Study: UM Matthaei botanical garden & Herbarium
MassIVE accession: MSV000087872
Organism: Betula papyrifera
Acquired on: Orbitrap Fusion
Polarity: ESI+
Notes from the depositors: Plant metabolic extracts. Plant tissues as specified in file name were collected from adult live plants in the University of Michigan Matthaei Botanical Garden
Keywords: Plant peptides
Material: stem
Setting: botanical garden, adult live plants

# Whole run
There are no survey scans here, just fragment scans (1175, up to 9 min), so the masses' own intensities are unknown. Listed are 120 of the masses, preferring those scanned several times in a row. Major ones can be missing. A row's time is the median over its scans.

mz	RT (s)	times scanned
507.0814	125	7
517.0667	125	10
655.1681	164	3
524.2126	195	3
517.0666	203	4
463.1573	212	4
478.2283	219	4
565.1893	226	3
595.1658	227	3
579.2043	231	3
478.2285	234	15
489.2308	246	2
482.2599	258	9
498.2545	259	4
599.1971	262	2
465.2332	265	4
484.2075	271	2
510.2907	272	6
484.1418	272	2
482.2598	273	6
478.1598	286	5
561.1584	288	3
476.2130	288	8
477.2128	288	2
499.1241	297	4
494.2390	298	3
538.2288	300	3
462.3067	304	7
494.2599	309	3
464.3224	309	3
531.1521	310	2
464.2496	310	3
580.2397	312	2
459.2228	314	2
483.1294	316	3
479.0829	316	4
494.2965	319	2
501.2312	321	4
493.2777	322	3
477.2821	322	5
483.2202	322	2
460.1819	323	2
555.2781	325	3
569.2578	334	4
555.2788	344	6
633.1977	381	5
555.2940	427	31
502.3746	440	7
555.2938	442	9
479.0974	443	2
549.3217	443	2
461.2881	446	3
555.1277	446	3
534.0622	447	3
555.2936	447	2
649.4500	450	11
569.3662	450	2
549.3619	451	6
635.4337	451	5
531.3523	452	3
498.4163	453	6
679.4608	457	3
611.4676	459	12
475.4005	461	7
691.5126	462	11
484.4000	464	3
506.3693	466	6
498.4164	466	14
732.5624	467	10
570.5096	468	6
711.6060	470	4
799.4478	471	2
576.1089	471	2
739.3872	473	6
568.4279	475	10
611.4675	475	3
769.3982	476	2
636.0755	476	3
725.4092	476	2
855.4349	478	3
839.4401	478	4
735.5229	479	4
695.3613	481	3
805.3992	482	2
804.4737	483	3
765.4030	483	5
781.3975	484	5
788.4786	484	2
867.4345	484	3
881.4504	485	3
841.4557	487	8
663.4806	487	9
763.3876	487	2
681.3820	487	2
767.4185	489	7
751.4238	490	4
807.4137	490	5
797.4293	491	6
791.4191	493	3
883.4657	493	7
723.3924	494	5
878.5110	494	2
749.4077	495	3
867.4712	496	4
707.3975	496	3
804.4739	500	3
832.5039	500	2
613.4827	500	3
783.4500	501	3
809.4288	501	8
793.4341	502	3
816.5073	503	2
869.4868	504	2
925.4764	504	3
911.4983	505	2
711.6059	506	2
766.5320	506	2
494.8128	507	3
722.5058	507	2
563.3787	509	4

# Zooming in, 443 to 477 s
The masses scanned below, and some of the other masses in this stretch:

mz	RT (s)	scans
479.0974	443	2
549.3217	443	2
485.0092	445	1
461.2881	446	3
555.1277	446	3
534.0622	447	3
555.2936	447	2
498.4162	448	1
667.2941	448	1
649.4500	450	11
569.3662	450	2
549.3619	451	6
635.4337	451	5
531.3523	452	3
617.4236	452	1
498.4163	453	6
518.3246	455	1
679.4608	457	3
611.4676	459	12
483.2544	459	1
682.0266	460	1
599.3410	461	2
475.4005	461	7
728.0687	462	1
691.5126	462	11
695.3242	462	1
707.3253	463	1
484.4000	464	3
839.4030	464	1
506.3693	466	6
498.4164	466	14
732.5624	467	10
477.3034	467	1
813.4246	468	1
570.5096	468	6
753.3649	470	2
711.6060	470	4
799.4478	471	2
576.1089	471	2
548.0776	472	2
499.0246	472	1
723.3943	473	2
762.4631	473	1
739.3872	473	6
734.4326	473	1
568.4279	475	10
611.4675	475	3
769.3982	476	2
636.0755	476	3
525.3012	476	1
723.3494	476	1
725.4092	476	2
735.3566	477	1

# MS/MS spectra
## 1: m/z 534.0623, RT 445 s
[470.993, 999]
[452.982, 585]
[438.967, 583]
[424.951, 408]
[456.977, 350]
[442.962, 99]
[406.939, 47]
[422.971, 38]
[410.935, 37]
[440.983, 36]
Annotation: Likely inorganic or metal-containing ion.

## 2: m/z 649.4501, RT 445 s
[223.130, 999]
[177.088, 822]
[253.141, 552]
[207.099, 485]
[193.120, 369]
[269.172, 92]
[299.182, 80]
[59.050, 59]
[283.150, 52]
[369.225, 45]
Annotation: Fragments with one fitting formula: 59.050 C3H7O+. Tentative formulas, best first: C32H66NaO11+ 0.36. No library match.

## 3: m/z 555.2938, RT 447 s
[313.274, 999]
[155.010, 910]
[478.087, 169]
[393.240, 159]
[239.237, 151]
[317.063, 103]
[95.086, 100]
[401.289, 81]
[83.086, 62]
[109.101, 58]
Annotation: Likely the lipid LPI 16:0 (C25H49O12P, [M+H-H2O]+).
Annotated peaks:
m/z 83.086 C6H11+
m/z 95.086 C7H11+
m/z 109.101 C8H13+
m/z 155.010 C3H8O5P+
m/z 239.237 C16H31O+
m/z 313.274 C19H37O3+
m/z 317.063 C9H18O10P+
m/z 393.240 C19H38O6P+
m/z 401.289 C22H41O6+

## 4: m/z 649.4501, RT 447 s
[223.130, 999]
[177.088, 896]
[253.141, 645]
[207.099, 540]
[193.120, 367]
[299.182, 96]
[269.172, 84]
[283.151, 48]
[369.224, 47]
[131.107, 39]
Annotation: Tentative formulas, best first: C32H66NaO11+ 0.23. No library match.

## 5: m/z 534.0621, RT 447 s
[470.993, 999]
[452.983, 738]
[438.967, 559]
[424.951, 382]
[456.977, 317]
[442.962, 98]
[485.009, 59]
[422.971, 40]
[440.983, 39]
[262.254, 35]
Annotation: Likely inorganic or metal-containing ion.

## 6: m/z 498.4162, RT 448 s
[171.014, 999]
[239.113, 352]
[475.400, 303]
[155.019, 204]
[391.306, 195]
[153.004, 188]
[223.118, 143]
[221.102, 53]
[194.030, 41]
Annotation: Tentative composition C29H56NO5+. A better scan would help confirm this. Much of the strong signal is not assigned to this ion.

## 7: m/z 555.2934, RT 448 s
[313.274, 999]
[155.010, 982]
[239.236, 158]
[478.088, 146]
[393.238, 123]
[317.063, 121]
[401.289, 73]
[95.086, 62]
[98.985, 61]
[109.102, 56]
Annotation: Likely the lipid LPI 16:0 (C25H49O12P, [M+H-H2O]+).
Annotated peaks:
m/z 95.086 C7H11+
m/z 98.985 H4O4P+
m/z 109.102 C8H13+
m/z 155.010 C3H8O5P+
m/z 239.236 C16H31O+
m/z 313.274 C19H37O3+
m/z 317.063 C9H18O10P+
m/z 401.289 C22H41O6+

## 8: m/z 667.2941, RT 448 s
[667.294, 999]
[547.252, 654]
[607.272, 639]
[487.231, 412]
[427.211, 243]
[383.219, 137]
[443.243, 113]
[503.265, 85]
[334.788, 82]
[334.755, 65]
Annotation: Tentative composition C31H48NaO14+.
Annotated peaks:
m/z 383.219 C22H32NaO4+
m/z 427.211 C23H32NaO6+
m/z 487.231 C25H36NaO8+
m/z 503.265 C28H39O8+
m/z 607.272 C29H44NaO12+ loss of C2H4O2
m/z 667.294 C31H48NaO14+ (precursor)

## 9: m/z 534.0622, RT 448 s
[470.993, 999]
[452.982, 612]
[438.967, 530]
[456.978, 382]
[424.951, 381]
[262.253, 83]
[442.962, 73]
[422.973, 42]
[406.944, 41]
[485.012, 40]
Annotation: Likely inorganic or metal-containing ion.

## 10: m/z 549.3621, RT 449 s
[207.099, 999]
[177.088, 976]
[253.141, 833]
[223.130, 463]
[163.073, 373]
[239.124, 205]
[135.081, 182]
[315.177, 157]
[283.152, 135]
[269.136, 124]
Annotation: Fragments with one fitting formula: 135.081 C9H11O+. Formula: undetermined. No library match.

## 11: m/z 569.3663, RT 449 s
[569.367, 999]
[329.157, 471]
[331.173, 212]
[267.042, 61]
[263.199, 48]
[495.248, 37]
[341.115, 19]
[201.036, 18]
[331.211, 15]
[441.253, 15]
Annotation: Tentative formulas, best first: C29H54NaO9+ 0.47. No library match.

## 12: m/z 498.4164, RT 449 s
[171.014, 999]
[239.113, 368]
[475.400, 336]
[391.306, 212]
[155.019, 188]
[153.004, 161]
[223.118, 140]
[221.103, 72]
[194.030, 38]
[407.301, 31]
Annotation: Tentative composition C29H56NO5+. A better scan would help confirm this. Much of the strong signal is not assigned to this ion.

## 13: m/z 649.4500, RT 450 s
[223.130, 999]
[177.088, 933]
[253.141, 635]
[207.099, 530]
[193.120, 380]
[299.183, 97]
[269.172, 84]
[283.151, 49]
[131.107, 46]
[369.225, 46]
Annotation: Tentative formulas, best first: C32H66NaO11+ 0.16. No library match.

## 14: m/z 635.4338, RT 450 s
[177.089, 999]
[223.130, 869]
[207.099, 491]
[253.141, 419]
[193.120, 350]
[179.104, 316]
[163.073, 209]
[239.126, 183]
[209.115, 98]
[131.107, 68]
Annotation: Fragments with one fitting formula: 131.107 C7H15O2+. Formula: undetermined. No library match.

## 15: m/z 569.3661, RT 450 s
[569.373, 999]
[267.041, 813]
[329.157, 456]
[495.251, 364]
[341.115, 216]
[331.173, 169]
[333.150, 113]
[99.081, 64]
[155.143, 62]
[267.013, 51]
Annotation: Fragments with one fitting formula: 155.143 C10H19O+, 99.081 C6H11O+. Formula: undetermined. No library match.

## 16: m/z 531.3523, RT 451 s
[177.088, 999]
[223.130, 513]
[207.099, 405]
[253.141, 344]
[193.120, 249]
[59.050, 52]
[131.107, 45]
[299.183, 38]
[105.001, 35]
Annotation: Tentative composition C28H51O9+. This ion alone may not settle the call. Much of the strong signal is not assigned to this ion.

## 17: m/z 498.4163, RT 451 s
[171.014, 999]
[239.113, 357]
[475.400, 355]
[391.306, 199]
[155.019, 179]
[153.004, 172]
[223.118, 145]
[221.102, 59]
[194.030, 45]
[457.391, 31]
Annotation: Tentative composition C29H56NO5+. A better scan would help confirm this. Much of the strong signal is not assigned to this ion.

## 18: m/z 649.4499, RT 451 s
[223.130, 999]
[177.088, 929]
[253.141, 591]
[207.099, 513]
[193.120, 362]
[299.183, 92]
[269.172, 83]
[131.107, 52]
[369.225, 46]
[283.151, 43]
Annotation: Fragments with one fitting formula: 131.107 C7H15O2+. Tentative formulas, best first: C32H66NaO11+ 0.16. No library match.

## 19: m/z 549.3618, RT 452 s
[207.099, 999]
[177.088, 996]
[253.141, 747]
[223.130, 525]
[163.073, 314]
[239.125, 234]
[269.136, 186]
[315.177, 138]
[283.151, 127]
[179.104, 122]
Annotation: Tentative formulas, best first: C26H54NaO10+ 0.08. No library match.

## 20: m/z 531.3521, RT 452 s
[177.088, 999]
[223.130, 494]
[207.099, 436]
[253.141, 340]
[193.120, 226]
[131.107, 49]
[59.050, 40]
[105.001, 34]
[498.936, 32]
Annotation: Tentative composition C28H51O9+. This ion alone may not settle the call. Much of the strong signal is not assigned to this ion.

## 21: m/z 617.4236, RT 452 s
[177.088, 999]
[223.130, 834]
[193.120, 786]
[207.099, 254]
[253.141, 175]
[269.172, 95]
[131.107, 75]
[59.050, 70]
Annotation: Fragments with one fitting formula: 131.107 C7H15O2+, 59.050 C3H7O+. Formula: undetermined. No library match.

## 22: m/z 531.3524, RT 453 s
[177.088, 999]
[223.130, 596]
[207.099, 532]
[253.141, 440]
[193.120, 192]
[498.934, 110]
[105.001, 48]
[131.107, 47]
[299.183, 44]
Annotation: Tentative composition C28H51O9+. This ion alone may not settle the call. Much of the strong signal is not assigned to this ion.

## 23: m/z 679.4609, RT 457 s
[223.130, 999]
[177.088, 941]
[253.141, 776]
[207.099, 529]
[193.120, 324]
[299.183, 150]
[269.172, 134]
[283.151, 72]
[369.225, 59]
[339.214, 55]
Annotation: Likely PPG (11), CC(O)COC(C)COC(C)COC(C)COC(C)COC(C)COC(C)COC(C)COC(C)COC(C)COC(C)CO (C33H68O12, [M+Na]+). This ion alone may not settle the call.
Annotated peaks:
m/z 269.172 C13H26NaO4+
m/z 299.183 C14H28NaO5+

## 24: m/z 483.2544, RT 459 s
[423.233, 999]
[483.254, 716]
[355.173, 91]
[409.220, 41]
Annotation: Precursor loses C2H4O2 to 423.233. Tentative formulas, best first: C20H39N2O11+ 0.45. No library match.

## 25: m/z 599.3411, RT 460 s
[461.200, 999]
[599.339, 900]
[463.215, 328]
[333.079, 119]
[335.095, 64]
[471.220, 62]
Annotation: Tentative formulas, best first: C29H52NaO11+ 0.08. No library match.

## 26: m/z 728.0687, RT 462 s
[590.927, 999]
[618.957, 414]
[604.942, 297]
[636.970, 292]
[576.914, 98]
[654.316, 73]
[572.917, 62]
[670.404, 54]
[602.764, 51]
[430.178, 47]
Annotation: Formula: undetermined. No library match.

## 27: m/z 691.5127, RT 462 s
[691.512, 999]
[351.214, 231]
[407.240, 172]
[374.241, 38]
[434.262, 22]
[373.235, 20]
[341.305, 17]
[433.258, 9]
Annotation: Likely formula C39H72O8 ([M+Na]+, ion C39H72NaO8+). Class: Fatty Acyls.
Annotated peaks:
m/z 341.305 C21H41O3+
m/z 351.214 C18H32NaO5+
m/z 373.235 C21H34NaO4+
m/z 407.240 C21H36NaO6+
m/z 691.512 C39H72NaO8+ (precursor)

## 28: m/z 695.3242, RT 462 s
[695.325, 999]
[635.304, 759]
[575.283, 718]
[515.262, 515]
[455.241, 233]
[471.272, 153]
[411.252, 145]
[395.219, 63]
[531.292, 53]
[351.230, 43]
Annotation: Likely formula C33H52O14 ([M+Na]+, ion C33H52NaO14+).
Annotated peaks:
m/z 351.230 C22H32NaO2+
m/z 395.219 C23H32NaO4+
m/z 455.241 C25H36NaO6+
m/z 471.272 C26H40NaO6+
m/z 515.262 C27H40NaO8+
m/z 531.292 C28H44NaO8+
m/z 635.304 C31H48NaO12+ loss of C2H4O2
m/z 695.325 C33H52NaO14+ (precursor)

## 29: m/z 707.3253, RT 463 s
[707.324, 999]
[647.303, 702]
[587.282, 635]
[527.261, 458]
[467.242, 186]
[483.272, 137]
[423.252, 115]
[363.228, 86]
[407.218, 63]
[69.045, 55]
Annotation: Tentative composition C34H52NaO14+.
Annotated peaks:
m/z 363.228 C23H32NaO2+
m/z 407.218 C24H32NaO4+
m/z 467.242 C26H36NaO6+
m/z 527.261 C28H40NaO8+
m/z 587.282 C30H44NaO10+
m/z 647.303 C32H48NaO12+ loss of C2H4O2
m/z 707.324 C34H52NaO14+ (precursor)

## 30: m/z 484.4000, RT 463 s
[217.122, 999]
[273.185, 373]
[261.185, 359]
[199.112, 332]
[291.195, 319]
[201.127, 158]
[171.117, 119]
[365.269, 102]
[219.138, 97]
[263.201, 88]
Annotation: Fragments with one fitting formula: 171.117 C13H15+. Tentative formulas, best first: C28H54NO5+ 0.48. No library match.

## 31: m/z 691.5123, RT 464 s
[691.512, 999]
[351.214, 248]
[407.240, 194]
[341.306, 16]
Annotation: Likely formula C39H72O8 ([M+Na]+, ion C39H72NaO8+). Class: Fatty Acyls.
Annotated peaks:
m/z 341.306 C21H41O3+
m/z 351.214 C18H32NaO5+
m/z 407.240 C21H36NaO6+
m/z 691.512 C39H72NaO8+ (precursor)

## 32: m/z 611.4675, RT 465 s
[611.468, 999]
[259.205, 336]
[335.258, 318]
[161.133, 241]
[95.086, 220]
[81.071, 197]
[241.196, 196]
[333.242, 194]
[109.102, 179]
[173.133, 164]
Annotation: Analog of DG 36:6; mass difference -2.0157, -H2. That gives C39H62O5 ([M+H]+). The formula is firmer than the structure.
Annotated peaks:
m/z 81.071 C6H9+
m/z 95.086 C7H11+
m/z 109.102 C8H13+
m/z 161.133 C12H17+
m/z 173.133 C13H17+
m/z 259.205 C18H27O+
m/z 333.242 C21H33O3+
m/z 335.258 C21H35O3+
m/z 611.468 C39H63O5+ (precursor)

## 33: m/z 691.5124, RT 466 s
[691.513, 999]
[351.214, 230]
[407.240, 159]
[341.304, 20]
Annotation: Likely formula C39H72O8 ([M+Na]+, ion C39H72NaO8+).
Annotated peaks:
m/z 341.304 C21H41O3+
m/z 351.214 C18H32NaO5+
m/z 407.240 C21H36NaO6+
m/z 691.513 C39H72NaO8+ (precursor)

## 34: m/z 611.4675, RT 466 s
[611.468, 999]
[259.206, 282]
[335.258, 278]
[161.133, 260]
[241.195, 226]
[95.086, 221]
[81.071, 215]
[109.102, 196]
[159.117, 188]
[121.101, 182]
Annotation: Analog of DG 36:6; mass difference -2.0157, -H2. Ion C39H63O5+, neutral C39H62O5. Treat the relationship as a lead only.
Annotated peaks:
m/z 81.071 C6H9+
m/z 95.086 C7H11+
m/z 109.102 C8H13+
m/z 121.101 C9H13+
m/z 159.117 C12H15+
m/z 161.133 C12H17+
m/z 259.206 C18H27O+
m/z 335.258 C21H35O3+
m/z 611.468 C39H63O5+ (precursor)

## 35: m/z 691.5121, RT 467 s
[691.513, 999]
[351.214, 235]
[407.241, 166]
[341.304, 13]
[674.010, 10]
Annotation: Likely formula C39H72O8 ([M+Na]+, ion C39H72NaO8+). Class: Fatty Acyls.
Annotated peaks:
m/z 341.304 C21H41O3+
m/z 351.214 C18H32NaO5+
m/z 407.241 C21H36NaO6+
m/z 691.513 C39H72NaO8+ (precursor)

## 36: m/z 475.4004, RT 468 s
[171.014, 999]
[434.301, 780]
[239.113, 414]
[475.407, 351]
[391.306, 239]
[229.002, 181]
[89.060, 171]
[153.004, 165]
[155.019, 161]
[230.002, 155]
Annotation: Fragments with one fitting formula: 89.060 C4H9O2+. Formula: undetermined. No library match.

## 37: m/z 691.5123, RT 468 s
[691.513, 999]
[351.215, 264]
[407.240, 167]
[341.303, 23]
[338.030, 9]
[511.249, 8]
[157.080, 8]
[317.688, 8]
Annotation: Likely formula C39H72O8 ([M+Na]+, ion C39H72NaO8+). Class: Fatty Acyls.
Annotated peaks:
m/z 351.215 C18H32NaO5+
m/z 407.240 C21H36NaO6+
m/z 691.513 C39H72NaO8+ (precursor)

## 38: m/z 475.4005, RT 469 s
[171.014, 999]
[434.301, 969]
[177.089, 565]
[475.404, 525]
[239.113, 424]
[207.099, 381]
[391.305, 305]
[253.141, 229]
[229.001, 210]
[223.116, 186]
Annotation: Formula: undetermined. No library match.

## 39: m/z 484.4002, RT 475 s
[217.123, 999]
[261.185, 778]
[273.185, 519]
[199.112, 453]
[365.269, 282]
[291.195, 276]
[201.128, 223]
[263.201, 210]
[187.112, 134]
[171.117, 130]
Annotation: Fragments with one fitting formula: 171.117 C13H15+. Tentative formulas, best first: C28H54NO5+ 0.29. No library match.

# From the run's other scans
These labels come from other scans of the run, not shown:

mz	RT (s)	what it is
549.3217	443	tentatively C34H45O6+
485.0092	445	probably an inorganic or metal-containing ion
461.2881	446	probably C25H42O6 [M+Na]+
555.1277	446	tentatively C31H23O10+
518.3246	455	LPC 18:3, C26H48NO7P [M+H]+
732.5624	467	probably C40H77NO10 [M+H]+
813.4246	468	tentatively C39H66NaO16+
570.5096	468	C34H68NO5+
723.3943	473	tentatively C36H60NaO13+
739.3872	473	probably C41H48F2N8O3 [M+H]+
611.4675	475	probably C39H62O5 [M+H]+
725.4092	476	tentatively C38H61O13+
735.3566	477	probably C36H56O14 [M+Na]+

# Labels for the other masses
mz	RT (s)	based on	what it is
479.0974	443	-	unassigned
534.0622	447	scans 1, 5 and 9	probably an inorganic or metal-containing ion
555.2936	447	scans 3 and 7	likely LPI 16:0, C25H49O12P [M+H-H2O]+
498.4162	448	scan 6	tentatively C29H56NO5+ (the spectrum may be mixed)
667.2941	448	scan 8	tentatively C31H48NaO14+
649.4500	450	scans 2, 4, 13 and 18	unassigned
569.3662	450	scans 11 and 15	unassigned
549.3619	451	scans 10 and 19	unassigned
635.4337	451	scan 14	unassigned
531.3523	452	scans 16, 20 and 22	tentatively C28H51O9+ (the spectrum may be mixed)
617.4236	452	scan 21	unassigned
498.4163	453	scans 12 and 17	tentatively C29H56NO5+ (the spectrum may be mixed)
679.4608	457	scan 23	likely PPG (11), C33H68O12 [M+Na]+, usually a lab contaminant
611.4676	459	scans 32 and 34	probably C39H62O5 [M+H]+
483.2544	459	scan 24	unassigned
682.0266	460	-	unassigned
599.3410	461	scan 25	unassigned
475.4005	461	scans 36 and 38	unassigned
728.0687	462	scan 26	unassigned
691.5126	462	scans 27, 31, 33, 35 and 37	probably C39H72O8 [M+Na]+
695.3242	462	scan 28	probably C33H52O14 [M+Na]+
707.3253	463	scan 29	tentatively C34H52NaO14+
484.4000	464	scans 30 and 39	unassigned
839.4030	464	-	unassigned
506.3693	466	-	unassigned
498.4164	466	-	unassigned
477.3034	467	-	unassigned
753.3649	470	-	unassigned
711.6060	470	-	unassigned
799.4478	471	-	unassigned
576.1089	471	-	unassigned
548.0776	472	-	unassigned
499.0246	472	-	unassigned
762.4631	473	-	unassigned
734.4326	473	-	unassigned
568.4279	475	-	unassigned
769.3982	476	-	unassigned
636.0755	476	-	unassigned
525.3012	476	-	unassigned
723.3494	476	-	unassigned